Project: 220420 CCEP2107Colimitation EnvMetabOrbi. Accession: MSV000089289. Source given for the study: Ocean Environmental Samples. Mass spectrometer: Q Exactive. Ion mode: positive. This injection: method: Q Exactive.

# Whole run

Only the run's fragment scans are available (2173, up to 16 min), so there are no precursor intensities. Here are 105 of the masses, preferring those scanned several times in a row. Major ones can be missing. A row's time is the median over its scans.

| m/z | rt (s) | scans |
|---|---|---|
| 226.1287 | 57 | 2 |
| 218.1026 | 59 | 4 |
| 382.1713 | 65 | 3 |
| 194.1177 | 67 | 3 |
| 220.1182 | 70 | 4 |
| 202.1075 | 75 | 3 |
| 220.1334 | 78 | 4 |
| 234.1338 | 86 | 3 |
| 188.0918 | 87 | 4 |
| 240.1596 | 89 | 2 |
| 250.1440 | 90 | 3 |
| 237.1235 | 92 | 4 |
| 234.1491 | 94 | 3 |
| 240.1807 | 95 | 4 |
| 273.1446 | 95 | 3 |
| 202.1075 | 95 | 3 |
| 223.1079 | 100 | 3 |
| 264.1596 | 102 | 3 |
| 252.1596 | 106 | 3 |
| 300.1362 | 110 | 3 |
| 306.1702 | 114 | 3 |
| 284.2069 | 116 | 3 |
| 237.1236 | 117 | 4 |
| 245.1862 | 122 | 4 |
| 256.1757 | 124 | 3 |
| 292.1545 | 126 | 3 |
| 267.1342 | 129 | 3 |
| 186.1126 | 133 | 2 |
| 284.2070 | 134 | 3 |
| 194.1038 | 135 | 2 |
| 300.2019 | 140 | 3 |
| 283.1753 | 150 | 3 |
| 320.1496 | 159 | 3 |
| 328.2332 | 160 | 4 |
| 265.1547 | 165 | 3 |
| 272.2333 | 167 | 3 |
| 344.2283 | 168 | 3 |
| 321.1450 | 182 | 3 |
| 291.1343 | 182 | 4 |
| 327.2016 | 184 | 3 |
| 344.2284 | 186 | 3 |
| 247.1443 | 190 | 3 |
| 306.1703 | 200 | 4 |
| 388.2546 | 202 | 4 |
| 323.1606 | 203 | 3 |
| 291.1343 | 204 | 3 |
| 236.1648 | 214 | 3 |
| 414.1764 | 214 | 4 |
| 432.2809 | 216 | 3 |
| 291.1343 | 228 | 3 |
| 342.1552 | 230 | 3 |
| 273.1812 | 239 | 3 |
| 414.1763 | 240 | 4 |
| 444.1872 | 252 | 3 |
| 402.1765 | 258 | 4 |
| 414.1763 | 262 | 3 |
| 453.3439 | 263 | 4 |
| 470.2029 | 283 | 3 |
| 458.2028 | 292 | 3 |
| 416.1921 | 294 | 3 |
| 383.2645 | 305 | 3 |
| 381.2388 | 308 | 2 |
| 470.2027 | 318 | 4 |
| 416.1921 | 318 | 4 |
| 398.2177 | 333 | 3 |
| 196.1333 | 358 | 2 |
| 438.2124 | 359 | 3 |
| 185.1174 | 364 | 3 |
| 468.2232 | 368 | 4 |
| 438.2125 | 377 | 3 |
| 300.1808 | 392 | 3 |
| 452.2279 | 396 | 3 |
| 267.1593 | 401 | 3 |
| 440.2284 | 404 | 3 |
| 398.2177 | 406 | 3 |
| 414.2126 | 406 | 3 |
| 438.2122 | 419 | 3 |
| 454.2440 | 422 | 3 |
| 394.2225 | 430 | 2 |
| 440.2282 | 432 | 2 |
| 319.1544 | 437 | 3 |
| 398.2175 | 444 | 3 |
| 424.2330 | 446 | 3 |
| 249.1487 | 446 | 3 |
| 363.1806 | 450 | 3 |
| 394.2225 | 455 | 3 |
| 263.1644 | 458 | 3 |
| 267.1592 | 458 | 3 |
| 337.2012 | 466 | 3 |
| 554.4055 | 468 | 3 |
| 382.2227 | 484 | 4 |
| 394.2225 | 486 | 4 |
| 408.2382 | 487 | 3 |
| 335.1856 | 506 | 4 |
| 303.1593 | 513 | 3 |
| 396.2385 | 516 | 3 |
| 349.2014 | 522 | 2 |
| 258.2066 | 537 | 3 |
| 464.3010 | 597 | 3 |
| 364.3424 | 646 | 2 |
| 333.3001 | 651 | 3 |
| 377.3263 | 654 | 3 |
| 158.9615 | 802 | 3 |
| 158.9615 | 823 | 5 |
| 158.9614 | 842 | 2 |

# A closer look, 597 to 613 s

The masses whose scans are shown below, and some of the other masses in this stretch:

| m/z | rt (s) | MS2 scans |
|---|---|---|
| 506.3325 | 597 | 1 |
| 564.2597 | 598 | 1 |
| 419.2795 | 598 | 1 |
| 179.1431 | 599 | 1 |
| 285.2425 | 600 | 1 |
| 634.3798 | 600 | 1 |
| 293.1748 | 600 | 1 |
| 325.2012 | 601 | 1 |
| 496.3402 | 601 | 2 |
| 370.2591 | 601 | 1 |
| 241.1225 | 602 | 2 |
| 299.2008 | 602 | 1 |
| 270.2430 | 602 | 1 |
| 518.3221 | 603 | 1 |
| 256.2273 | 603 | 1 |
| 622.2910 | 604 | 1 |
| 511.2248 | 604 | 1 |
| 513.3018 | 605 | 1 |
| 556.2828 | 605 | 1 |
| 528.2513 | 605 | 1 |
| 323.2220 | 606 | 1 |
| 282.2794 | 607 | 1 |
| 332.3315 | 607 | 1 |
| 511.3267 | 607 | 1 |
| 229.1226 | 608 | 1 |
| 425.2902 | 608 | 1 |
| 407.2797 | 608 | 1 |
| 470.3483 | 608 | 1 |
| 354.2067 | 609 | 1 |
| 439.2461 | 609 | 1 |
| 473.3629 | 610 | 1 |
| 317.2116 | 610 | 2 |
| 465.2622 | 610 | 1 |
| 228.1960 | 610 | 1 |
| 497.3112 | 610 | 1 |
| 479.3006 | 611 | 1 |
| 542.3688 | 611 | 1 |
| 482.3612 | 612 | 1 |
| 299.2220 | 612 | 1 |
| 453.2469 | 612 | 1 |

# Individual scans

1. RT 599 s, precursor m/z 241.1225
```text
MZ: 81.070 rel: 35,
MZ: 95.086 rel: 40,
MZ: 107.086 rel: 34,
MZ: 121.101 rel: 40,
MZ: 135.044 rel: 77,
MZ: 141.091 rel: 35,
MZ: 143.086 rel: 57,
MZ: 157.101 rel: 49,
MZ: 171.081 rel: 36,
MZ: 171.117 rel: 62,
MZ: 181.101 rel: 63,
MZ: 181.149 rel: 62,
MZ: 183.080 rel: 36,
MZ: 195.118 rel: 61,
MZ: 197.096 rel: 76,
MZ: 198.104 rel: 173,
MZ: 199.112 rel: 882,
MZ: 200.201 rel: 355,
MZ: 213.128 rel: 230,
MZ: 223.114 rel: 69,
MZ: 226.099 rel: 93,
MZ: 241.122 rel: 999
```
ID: The ion is C16H17O2+. Estimated probability 1.00.
Peak formulas, by exact mass: 95.086: C7H11+; 121.101: C9H13+; 135.044: C8H7O2+; 143.086: C11H11+ (C5H6O2 lost); 157.101: C12H13+ (C4H4O2 lost); 171.081: C12H11O+ (C4H6O lost); 171.117: C13H15+ (C3H2O2 lost); 181.101: C14H13+ (C2H4O2 lost); 183.080: C13H11O+ (C3H6O lost); 195.118: C15H15+ (CH2O2 lost); 197.096: C14H13O+ (C2H4O lost); 198.104: C14H14O+•; 199.112: C14H15O+ (C2H2O lost); 213.128: C15H17O+ (CO lost); 226.099: C15H14O2+•; 241.122: C16H17O2+ (precursor)

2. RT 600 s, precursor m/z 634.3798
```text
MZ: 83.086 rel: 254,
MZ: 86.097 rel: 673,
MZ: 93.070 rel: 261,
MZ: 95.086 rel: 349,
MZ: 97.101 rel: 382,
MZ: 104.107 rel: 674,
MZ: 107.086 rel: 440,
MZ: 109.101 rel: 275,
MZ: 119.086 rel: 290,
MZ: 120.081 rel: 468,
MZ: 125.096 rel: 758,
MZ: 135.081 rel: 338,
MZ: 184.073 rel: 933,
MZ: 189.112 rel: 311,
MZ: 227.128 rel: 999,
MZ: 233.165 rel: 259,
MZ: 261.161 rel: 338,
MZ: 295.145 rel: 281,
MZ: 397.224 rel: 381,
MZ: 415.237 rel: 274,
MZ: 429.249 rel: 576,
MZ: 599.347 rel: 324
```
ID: Low-mass fragments fit 135.081 C9H11O+, 125.096 C8H13O+, 120.081 C8H10N+, 119.086 C9H11+, 109.101 C8H13+, 107.086 C8H11+, 104.107 C5H14NO+, 97.101 C7H13+, 95.086 C7H11+, 93.070 C7H9+, 86.097 C5H12N+, 83.086 C6H11+. Commonly read as 120.081 (phenylalanine immonium), 104.107 (choline), though other structures fit.

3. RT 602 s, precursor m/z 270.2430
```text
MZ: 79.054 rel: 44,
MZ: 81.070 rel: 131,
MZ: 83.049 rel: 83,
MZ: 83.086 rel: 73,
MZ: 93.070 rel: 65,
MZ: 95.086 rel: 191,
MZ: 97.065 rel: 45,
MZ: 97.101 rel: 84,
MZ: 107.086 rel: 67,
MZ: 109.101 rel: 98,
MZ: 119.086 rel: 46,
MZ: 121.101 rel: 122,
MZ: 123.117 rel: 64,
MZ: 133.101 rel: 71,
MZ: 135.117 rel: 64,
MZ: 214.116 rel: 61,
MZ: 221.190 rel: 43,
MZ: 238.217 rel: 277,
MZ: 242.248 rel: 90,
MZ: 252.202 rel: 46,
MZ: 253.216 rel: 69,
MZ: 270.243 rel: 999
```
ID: The ion is C16H32NO2+. Estimated probability 1.00.
Peak formulas, by exact mass: 79.054: C6H7+; 81.070: C6H9+; 83.049: C5H7O+; 83.086: C6H11+; 93.070: C7H9+; 95.086: C7H11+; 97.065: C6H9O+; 97.101: C7H13+; 107.086: C8H11+; 109.101: C8H13+; 119.086: C9H11+; 121.101: C9H13+; 123.117: C9H15+; 133.101: C10H13+; 135.117: C10H15+; 221.190: C15H25O+; 238.217: C15H28NO+ (CH4O lost); 242.248: C15H32NO+ (CO lost); 253.216: C16H29O2+ (NH3 lost); 270.243: C16H32NO2+ (precursor)

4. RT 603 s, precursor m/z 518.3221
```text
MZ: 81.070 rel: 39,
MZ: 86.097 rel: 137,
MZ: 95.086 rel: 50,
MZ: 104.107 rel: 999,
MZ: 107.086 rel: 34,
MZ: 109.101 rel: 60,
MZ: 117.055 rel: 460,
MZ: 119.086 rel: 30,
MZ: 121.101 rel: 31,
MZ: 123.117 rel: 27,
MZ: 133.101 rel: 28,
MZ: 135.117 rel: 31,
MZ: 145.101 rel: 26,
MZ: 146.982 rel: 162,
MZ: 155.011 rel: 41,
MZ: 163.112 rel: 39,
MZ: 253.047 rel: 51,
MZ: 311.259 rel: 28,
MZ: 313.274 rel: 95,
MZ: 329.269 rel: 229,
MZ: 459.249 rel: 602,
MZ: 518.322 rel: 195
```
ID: Tentative: LPC 16:0 (C24H50NO7P, [M+Na]+). The spectrum gives chain length, not branching or attachment site.
Peak formulas, by exact mass: 81.070: C6H9+; 86.097: C5H12N+; 95.086: C7H11+; 104.107: C5H14NO+; 109.101: C8H13+; 146.982: C2H5NaO4P+; 313.274: C19H37O3+; 459.249: C21H41NaO7P+ (C3H9N lost); 518.322: C24H50NNaO7P+ (precursor)

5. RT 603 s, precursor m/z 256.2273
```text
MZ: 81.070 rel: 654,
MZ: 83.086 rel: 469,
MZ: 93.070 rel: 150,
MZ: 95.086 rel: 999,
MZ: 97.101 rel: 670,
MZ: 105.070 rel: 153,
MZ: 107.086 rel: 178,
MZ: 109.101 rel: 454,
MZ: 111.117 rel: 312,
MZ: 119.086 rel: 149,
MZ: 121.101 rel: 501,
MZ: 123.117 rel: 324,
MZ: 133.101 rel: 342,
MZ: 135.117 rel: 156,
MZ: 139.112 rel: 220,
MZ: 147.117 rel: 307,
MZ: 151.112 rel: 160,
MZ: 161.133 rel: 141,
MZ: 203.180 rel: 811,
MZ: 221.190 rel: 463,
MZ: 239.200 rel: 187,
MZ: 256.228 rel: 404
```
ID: The ion is C15H30NO2+. Estimated probability 0.99.
Peak formulas, by exact mass: 81.070: C6H9+; 83.086: C6H11+; 93.070: C7H9+; 95.086: C7H11+; 97.101: C7H13+; 105.070: C8H9+; 107.086: C8H11+; 109.101: C8H13+; 111.117: C8H15+; 119.086: C9H11+; 121.101: C9H13+; 123.117: C9H15+; 133.101: C10H13+; 135.117: C10H15+; 139.112: C9H15O+; 161.133: C12H17+; 203.180: C15H23+ (2 H2O + NH3 lost); 221.190: C15H25O+ (H2O + NH3 lost); 239.200: C15H27O2+ (NH3 lost); 256.228: C15H30NO2+ (precursor)

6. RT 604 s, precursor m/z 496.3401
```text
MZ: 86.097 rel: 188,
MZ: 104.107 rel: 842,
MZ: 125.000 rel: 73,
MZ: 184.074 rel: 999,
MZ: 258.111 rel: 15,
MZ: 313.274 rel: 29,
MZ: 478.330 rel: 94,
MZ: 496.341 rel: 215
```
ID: Elutes with scan 4, and the two masses fit one molecule, C24H50NO7P, as [M+Na]+ there and [M+H]+ here. Level 3: LPC 16:0 | C24H50NO7P | [M+H]+.
Peak formulas, by exact mass: 86.097: C5H12N+; 104.107: C5H14NO+; 125.000: C2H6O4P+; 184.074: C5H15NO4P+; 478.330: C24H49NO6P+ (H2O lost); 496.341: C24H51NO7P+ (precursor)

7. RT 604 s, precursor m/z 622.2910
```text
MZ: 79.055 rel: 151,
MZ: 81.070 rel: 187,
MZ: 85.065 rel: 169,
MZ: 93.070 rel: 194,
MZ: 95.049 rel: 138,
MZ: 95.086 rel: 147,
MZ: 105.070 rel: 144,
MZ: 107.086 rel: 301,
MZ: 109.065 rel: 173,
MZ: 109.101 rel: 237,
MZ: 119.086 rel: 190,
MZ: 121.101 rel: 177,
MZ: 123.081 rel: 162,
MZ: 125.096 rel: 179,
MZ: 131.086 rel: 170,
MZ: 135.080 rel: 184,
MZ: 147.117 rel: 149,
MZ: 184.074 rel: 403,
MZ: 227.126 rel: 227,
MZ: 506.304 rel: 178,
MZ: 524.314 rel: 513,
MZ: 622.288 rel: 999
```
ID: Neutral losses: H3PO4 to 524.314. Low-mass fragments fit 147.117 C11H15+, 135.080 C9H11O+, 131.086 C10H11+, 125.096 C8H13O+, 123.081 C8H11O+, 121.101 C9H13+, 119.086 C9H11+, 109.101 C8H13+, 109.065 C7H9O+, 107.086 C8H11+, 105.070 C8H9+, 95.086 C7H11+, 95.049 C6H7O+, 93.070 C7H9+, 85.065 C5H9O+, 81.070 C6H9+, 79.055 C6H7+. Candidate ion formulas, none certain: C33H46NNaO7P+, score 0.22.

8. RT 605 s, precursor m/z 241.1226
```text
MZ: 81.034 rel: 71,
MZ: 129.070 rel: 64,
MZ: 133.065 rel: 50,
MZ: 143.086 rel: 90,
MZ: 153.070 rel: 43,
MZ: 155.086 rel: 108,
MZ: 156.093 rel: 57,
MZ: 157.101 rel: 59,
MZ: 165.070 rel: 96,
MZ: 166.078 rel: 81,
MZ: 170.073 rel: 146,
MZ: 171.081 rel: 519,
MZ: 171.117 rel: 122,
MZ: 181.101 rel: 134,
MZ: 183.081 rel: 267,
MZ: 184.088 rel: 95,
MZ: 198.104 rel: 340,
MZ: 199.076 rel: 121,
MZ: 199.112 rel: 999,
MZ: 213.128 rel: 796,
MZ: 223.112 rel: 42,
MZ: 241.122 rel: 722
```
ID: The ion is C16H17O2+. Estimated probability 1.00.
Peak formulas, by exact mass: 81.034: C5H5O+; 129.070: C10H9+; 133.065: C9H9O+; 143.086: C11H11+ (C5H6O2 lost); 153.070: C12H9+ (C4H8O2 lost); 155.086: C12H11+ (C4H6O2 lost); 157.101: C12H13+ (C4H4O2 lost); 165.070: C13H9+ (C3H8O2 lost); 170.073: C12H10O+•; 171.081: C12H11O+ (C4H6O lost); 171.117: C13H15+ (C3H2O2 lost); 181.101: C14H13+ (C2H4O2 lost); 183.081: C13H11O+ (C3H6O lost); 198.104: C14H14O+•; 199.076: C13H11O2+ (C3H6 lost); 199.112: C14H15O+ (C2H2O lost); 213.128: C15H17O+ (CO lost); 223.112: C16H15O+ (H2O lost); 241.122: C16H17O2+ (precursor)

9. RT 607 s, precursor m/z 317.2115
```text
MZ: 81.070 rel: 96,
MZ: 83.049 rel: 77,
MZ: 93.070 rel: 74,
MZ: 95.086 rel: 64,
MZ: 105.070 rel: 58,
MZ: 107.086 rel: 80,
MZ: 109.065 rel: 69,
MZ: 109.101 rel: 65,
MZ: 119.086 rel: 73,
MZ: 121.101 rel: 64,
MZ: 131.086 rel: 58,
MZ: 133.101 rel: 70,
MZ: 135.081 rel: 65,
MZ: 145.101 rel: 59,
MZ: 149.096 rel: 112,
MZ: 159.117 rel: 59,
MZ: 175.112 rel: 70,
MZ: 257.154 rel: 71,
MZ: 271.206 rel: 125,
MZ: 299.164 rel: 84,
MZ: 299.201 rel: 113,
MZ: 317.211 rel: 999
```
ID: The ion is C20H29O3+. Estimated probability 1.00.
Possible structures for C20H28O3 [M+H]+ (probability): 0.12 hydroxyretinoate, CC(C=CC1=C(C)C(O)CCC1(C)C)=CC=CC(C)=CC(=O)O; 0.88 not listed
Peak formulas, by exact mass: 81.070: C6H9+; 83.049: C5H7O+; 93.070: C7H9+; 95.086: C7H11+; 105.070: C8H9+; 107.086: C8H11+; 109.065: C7H9O+; 109.101: C8H13+; 119.086: C9H11+; 121.101: C9H13+; 131.086: C10H11+; 133.101: C10H13+; 135.081: C9H11O+; 145.101: C11H13+; 149.096: C10H13O+; 159.117: C12H15+; 175.112: C12H15O+; 257.154: C17H21O2+ (C3H8O lost); 271.206: C19H27O+ (CH2O2 lost); 299.201: C20H27O2+ (H2O lost); 317.211: C20H29O3+ (precursor)

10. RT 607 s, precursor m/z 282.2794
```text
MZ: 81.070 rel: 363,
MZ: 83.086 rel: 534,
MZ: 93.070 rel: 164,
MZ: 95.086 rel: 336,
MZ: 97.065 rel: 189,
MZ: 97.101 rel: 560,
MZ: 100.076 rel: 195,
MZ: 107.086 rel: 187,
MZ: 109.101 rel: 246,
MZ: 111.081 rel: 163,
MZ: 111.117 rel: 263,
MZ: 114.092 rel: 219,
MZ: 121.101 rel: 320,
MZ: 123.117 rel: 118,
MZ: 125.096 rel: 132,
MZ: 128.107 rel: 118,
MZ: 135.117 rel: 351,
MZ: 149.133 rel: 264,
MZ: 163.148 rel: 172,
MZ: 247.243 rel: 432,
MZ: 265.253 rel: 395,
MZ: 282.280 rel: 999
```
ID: [M+H]+ of FA 18:1 amide, C18H35NO; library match, given at the level the spectrum supports.
Peak formulas, by exact mass: 81.070: C6H9+; 83.086: C6H11+; 93.070: C7H9+; 95.086: C7H11+; 97.065: C6H9O+; 97.101: C7H13+; 100.076: C5H10NO+; 107.086: C8H11+; 109.101: C8H13+; 111.081: C7H11O+; 111.117: C8H15+; 114.092: C6H12NO+; 121.101: C9H13+; 123.117: C9H15+; 125.096: C8H13O+; 128.107: C7H14NO+; 135.117: C10H15+; 149.133: C11H17+; 247.243: C18H31+ (H2O + NH3 lost); 265.253: C18H33O+ (NH3 lost); 282.280: C18H36NO+ (precursor)

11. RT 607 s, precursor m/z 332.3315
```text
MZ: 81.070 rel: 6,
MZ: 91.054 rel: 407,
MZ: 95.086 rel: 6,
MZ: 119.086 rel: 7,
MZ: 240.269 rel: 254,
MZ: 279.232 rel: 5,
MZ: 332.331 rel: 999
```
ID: The ion is C23H42N+. Estimated probability 1.00.
Peak formulas, by exact mass: 91.054: C7H7+; 240.269: C16H34N+ (C7H8 lost); 332.331: C23H42N+ (precursor)

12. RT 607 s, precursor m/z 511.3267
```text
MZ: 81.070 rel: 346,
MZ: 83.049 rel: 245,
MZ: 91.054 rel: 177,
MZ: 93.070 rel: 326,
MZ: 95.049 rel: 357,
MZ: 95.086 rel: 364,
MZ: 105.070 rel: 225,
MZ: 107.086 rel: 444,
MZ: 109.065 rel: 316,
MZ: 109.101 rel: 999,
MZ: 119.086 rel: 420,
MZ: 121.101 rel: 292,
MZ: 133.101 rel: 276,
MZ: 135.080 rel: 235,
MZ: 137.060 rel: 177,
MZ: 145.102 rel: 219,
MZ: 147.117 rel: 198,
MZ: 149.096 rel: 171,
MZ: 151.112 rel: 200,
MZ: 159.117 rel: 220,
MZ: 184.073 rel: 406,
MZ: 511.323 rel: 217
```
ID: Candidate ion formulas, none certain: C28H47O8+, score 0.77. If C28H47O8+: peaks explained: 159.117 C12H15+, 151.112 C10H15O+, 149.096 C10H13O+, 147.117 C11H15+, 145.102 C11H13+, 137.060 C8H9O2+, 135.080 C9H11O+, 133.101 C10H13+, 121.101 C9H13+, 119.086 C9H11+, 109.101 C8H13+, 109.065 C7H9O+, 107.086 C8H11+, 105.070 C8H9+, 95.086 C7H11+, 95.049 C6H7O+, 93.070 C7H9+, 91.054 C7H7+, 83.049 C5H7O+, 81.070 C6H9+. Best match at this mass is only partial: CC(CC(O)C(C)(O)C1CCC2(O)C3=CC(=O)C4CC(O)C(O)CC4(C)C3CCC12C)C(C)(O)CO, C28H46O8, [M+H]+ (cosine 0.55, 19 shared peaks). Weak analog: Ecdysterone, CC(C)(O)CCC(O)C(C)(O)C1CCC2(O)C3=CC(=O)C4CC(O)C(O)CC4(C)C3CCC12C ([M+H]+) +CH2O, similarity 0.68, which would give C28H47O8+.

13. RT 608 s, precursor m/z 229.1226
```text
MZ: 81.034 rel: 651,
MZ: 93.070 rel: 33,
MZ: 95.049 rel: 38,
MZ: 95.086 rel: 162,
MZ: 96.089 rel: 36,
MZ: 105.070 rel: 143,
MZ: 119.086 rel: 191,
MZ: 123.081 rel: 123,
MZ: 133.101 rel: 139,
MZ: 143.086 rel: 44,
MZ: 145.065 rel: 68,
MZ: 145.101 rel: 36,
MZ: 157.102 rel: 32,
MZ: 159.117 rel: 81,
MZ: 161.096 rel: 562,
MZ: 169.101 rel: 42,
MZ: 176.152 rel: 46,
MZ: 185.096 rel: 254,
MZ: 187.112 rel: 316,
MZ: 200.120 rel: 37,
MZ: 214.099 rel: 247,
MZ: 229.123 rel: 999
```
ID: The ion is C15H17O2+. Estimated probability 1.00.
Peak formulas, by exact mass: 81.034: C5H5O+; 93.070: C7H9+; 95.049: C6H7O+; 95.086: C7H11+; 105.070: C8H9+; 119.086: C9H11+; 123.081: C8H11O+; 133.101: C10H13+ (C5H4O2 lost); 143.086: C11H11+ (C4H6O2 lost); 145.065: C10H9O+ (C5H8O lost); 145.101: C11H13+ (C4H4O2 lost); 157.102: C12H13+ (C3H4O2 lost); 159.117: C12H15+ (C3H2O2 lost); 161.096: C11H13O+ (C4H4O lost); 169.101: C13H13+ (C2H4O2 lost); 185.096: C13H13O+ (C2H4O lost); 187.112: C13H15O+ (C2H2O lost); 214.099: C14H14O2+•; 229.123: C15H17O2+ (precursor)

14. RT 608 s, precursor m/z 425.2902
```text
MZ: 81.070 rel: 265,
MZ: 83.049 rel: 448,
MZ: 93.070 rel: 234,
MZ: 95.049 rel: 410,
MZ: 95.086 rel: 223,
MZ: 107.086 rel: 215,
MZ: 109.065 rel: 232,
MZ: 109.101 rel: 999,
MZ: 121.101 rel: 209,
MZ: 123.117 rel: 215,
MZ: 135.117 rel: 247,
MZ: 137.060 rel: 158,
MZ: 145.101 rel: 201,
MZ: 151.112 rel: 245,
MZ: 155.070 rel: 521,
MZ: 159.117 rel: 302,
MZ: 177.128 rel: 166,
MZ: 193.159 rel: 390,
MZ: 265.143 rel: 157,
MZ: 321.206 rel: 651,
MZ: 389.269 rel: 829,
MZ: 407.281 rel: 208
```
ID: The ion is C24H41O6+. Estimated probability 1.00.
Peak formulas, by exact mass: 81.070: C6H9+; 83.049: C5H7O+; 93.070: C7H9+; 95.049: C6H7O+; 95.086: C7H11+; 107.086: C8H11+; 109.065: C7H9O+; 109.101: C8H13+; 121.101: C9H13+; 123.117: C9H15+; 135.117: C10H15+; 137.060: C8H9O2+; 145.101: C11H13+; 151.112: C10H15O+; 155.070: C8H11O3+; 159.117: C12H15+; 177.128: C12H17O+; 193.159: C13H21O+; 265.143: C15H21O4+; 321.206: C19H29O4+; 389.269: C24H37O4+ (2 H2O lost); 407.281: C24H39O5+ (H2O lost)

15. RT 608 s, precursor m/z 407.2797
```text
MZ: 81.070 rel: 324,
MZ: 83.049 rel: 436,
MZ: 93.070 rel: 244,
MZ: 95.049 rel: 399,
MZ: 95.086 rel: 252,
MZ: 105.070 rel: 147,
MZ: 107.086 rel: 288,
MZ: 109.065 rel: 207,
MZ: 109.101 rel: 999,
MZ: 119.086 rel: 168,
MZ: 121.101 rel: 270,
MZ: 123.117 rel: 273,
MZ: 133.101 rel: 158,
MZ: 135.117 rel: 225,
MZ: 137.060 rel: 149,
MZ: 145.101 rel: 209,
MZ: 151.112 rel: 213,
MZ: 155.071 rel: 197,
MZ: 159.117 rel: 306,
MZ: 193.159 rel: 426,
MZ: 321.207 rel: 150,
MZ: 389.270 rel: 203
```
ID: The ion is C24H39O5+. Estimated probability 1.00.
Peak formulas, by exact mass: 81.070: C6H9+; 83.049: C5H7O+; 93.070: C7H9+; 95.049: C6H7O+; 95.086: C7H11+; 105.070: C8H9+; 107.086: C8H11+; 109.065: C7H9O+; 109.101: C8H13+; 119.086: C9H11+; 121.101: C9H13+; 123.117: C9H15+; 133.101: C10H13+; 135.117: C10H15+; 137.060: C8H9O2+; 145.101: C11H13+; 151.112: C10H15O+; 155.071: C8H11O3+; 159.117: C12H15+; 193.159: C13H21O+; 321.207: C19H29O4+ (C5H10O lost); 389.270: C24H37O4+ (H2O lost)

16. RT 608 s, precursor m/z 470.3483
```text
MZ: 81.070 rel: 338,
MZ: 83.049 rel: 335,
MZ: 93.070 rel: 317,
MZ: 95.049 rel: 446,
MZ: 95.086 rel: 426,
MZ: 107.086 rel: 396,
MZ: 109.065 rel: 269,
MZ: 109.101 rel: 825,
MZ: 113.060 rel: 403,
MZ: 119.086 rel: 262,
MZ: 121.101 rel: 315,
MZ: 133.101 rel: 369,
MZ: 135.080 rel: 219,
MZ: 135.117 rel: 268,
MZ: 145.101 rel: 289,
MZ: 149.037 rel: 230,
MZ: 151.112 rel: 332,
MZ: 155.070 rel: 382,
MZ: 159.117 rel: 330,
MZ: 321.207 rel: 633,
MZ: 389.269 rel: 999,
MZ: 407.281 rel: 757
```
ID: Best ion formula, uncertain: C26H48NO6+. Estimated probability 0.75.
Peak formulas, by exact mass: 81.070: C6H9+; 83.049: C5H7O+; 93.070: C7H9+; 95.049: C6H7O+; 95.086: C7H11+; 107.086: C8H11+; 109.065: C7H9O+; 109.101: C8H13+; 113.060: C6H9O2+; 119.086: C9H11+; 121.101: C9H13+; 133.101: C10H13+; 135.080: C9H11O+; 135.117: C10H15+; 145.101: C11H13+; 151.112: C10H15O+; 155.070: C8H11O3+; 159.117: C12H15+; 389.269: C24H37O4+; 407.281: C24H39O5+

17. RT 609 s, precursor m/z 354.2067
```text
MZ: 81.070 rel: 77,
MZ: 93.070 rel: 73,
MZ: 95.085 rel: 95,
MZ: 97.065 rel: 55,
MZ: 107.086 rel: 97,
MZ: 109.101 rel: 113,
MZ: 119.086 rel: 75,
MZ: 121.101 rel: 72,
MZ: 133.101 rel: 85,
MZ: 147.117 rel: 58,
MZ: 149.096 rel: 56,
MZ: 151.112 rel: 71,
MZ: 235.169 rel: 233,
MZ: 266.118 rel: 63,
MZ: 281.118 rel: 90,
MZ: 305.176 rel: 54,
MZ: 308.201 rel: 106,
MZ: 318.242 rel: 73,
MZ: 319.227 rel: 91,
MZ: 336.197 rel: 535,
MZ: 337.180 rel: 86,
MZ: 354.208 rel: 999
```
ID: The ion is C22H28NO3+. Estimated probability 1.00.
Peak formulas, by exact mass: 81.070: C6H9+; 93.070: C7H9+; 95.085: C7H11+; 97.065: C6H9O+; 107.086: C8H11+; 109.101: C8H13+; 119.086: C9H11+; 121.101: C9H13+; 133.101: C10H13+; 147.117: C11H15+; 149.096: C10H13O+; 151.112: C10H15O+; 235.169: C15H23O2+; 266.118: C17H16NO2+ (C5H12O lost); 281.118: C18H17O3+ (C4H11N lost); 308.201: C21H26NO+ (CH2O2 lost); 336.197: C22H26NO2+ (H2O lost); 337.180: C22H25O3+ (NH3 lost); 354.208: C22H28NO3+ (precursor)

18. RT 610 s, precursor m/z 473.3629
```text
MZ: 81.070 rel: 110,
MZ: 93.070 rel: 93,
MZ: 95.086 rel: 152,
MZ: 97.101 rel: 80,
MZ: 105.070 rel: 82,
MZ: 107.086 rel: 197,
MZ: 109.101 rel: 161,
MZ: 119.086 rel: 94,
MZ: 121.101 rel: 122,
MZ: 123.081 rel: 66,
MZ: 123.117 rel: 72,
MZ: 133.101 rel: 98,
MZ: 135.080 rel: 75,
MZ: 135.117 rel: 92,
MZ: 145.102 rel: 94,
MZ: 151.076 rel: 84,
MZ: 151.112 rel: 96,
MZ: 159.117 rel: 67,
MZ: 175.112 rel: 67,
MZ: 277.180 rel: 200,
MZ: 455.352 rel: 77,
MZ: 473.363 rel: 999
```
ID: The ion is C30H49O4+. Estimated probability 1.00.
Peak formulas, by exact mass: 81.070: C6H9+; 93.070: C7H9+; 95.086: C7H11+; 97.101: C7H13+; 105.070: C8H9+; 107.086: C8H11+; 109.101: C8H13+; 119.086: C9H11+; 121.101: C9H13+; 123.081: C8H11O+; 123.117: C9H15+; 133.101: C10H13+; 135.080: C9H11O+; 135.117: C10H15+; 145.102: C11H13+; 151.076: C9H11O2+; 151.112: C10H15O+; 159.117: C12H15+; 175.112: C12H15O+; 277.180: C17H25O3+; 455.352: C30H47O3+ (H2O lost); 473.363: C30H49O4+ (precursor)

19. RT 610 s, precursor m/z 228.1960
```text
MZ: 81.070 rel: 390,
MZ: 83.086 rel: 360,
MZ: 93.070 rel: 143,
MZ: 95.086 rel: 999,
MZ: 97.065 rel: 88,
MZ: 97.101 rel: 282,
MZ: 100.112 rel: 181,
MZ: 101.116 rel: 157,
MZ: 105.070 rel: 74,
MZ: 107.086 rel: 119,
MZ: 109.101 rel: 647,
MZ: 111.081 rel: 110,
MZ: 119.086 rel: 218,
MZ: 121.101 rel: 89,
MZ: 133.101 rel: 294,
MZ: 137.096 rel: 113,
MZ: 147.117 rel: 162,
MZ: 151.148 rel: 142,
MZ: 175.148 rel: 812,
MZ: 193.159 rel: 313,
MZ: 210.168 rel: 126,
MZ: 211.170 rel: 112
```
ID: The ion is C13H26NO2+. Estimated probability 1.00.
Peak formulas, by exact mass: 81.070: C6H9+; 83.086: C6H11+; 93.070: C7H9+; 95.086: C7H11+; 97.065: C6H9O+; 97.101: C7H13+; 100.112: C6H14N+; 105.070: C8H9+; 107.086: C8H11+; 109.101: C8H13+; 111.081: C7H11O+; 119.086: C9H11+; 121.101: C9H13+; 133.101: C10H13+; 147.117: C11H15+; 151.148: C11H19+ (C2H7NO2 lost); 175.148: C13H19+ (2 H2O + NH3 lost); 193.159: C13H21O+ (H2O + NH3 lost); 211.170: C13H23O2+ (NH3 lost)

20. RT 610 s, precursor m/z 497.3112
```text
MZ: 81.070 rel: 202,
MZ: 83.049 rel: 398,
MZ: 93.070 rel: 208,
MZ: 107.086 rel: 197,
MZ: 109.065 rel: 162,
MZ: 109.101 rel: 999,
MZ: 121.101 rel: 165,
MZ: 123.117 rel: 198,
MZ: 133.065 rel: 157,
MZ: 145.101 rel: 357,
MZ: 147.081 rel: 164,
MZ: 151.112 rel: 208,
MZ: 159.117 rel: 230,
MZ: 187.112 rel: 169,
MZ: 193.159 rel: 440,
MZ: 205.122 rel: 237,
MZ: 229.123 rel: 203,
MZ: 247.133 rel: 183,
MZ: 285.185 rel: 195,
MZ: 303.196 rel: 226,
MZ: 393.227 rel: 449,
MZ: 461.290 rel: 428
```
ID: The ion is C27H45O8+. Estimated probability 0.98.
Peak formulas, by exact mass: 81.070: C6H9+; 83.049: C5H7O+; 93.070: C7H9+; 107.086: C8H11+; 109.065: C7H9O+; 109.101: C8H13+; 121.101: C9H13+; 123.117: C9H15+; 133.065: C9H9O+; 145.101: C11H13+; 147.081: C10H11O+; 151.112: C10H15O+; 159.117: C12H15+; 187.112: C13H15O+; 193.159: C13H21O+; 205.122: C13H17O2+; 229.123: C15H17O2+; 247.133: C15H19O3+; 303.196: C19H27O3+; 393.227: C22H33O6+; 461.290: C27H41O6+ (2 H2O lost)

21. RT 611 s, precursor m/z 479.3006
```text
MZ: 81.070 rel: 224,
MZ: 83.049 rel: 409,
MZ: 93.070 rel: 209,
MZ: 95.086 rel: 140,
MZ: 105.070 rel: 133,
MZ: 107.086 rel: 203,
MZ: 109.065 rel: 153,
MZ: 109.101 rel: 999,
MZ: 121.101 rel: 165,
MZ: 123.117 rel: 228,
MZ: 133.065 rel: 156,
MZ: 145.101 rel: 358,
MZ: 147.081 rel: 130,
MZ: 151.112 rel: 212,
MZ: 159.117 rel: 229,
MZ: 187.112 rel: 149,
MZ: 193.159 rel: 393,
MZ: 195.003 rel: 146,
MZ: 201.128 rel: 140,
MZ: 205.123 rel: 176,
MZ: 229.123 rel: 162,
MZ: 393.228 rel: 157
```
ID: The ion is C27H43O7+. Estimated probability 1.00.
Peak formulas, by exact mass: 81.070: C6H9+; 83.049: C5H7O+; 93.070: C7H9+; 95.086: C7H11+; 105.070: C8H9+; 107.086: C8H11+; 109.065: C7H9O+; 109.101: C8H13+; 121.101: C9H13+; 123.117: C9H15+; 133.065: C9H9O+; 145.101: C11H13+; 147.081: C10H11O+; 151.112: C10H15O+; 159.117: C12H15+; 187.112: C13H15O+; 193.159: C13H21O+; 201.128: C14H17O+; 205.123: C13H17O2+; 229.123: C15H17O2+; 393.228: C22H33O6+ (C5H10O lost)

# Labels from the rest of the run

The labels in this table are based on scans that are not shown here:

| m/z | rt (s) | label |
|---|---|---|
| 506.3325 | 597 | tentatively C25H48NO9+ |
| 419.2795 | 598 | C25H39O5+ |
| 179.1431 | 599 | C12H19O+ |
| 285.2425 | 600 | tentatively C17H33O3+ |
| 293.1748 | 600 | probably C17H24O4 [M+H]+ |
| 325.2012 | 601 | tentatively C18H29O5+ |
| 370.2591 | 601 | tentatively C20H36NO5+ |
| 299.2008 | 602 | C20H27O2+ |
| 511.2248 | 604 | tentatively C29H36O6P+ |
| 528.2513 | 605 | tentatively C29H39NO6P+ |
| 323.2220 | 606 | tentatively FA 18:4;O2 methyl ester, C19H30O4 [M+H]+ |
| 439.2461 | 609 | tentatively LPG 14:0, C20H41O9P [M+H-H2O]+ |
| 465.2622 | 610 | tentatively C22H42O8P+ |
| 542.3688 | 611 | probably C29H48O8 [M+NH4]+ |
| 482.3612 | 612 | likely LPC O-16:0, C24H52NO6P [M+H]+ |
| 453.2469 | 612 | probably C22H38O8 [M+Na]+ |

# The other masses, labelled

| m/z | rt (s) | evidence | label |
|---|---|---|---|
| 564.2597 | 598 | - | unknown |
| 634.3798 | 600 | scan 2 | unknown |
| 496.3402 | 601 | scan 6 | LPC 16:0, C24H50NO7P [M+H]+ |
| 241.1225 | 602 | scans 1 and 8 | C16H17O2+ |
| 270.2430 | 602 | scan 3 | C16H32NO2+ |
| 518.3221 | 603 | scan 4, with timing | probably [M+Na]+ of the molecule that gives 496.3402 (LPC 16:0) |
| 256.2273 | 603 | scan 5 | C15H30NO2+ |
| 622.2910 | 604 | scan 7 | unknown |
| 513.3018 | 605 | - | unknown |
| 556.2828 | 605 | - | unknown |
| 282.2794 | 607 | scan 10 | putatively FA 18:1 amide, C18H35NO [M+H]+, usually a lab contaminant |
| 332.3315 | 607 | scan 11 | C23H42N+ |
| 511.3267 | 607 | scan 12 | unknown |
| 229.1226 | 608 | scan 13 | C15H17O2+ |
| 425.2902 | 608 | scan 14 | C24H41O6+ |
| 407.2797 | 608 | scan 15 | C24H39O5+ |
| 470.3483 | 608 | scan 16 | tentatively C26H48NO6+ |
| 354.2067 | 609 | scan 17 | C22H28NO3+ |
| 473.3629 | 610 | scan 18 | C30H49O4+ |
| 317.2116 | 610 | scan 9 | C20H29O3+ |
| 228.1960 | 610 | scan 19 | C13H26NO2+ |
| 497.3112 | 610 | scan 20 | C27H45O8+ |
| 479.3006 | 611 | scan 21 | C27H43O7+ |
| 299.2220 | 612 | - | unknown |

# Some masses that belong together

- At 601 s, 2 masses probably come from one molecule, LPC 16:0 (C24H50NO7P): 496.3402 [M+H]+ and 518.3221 [M+Na]+.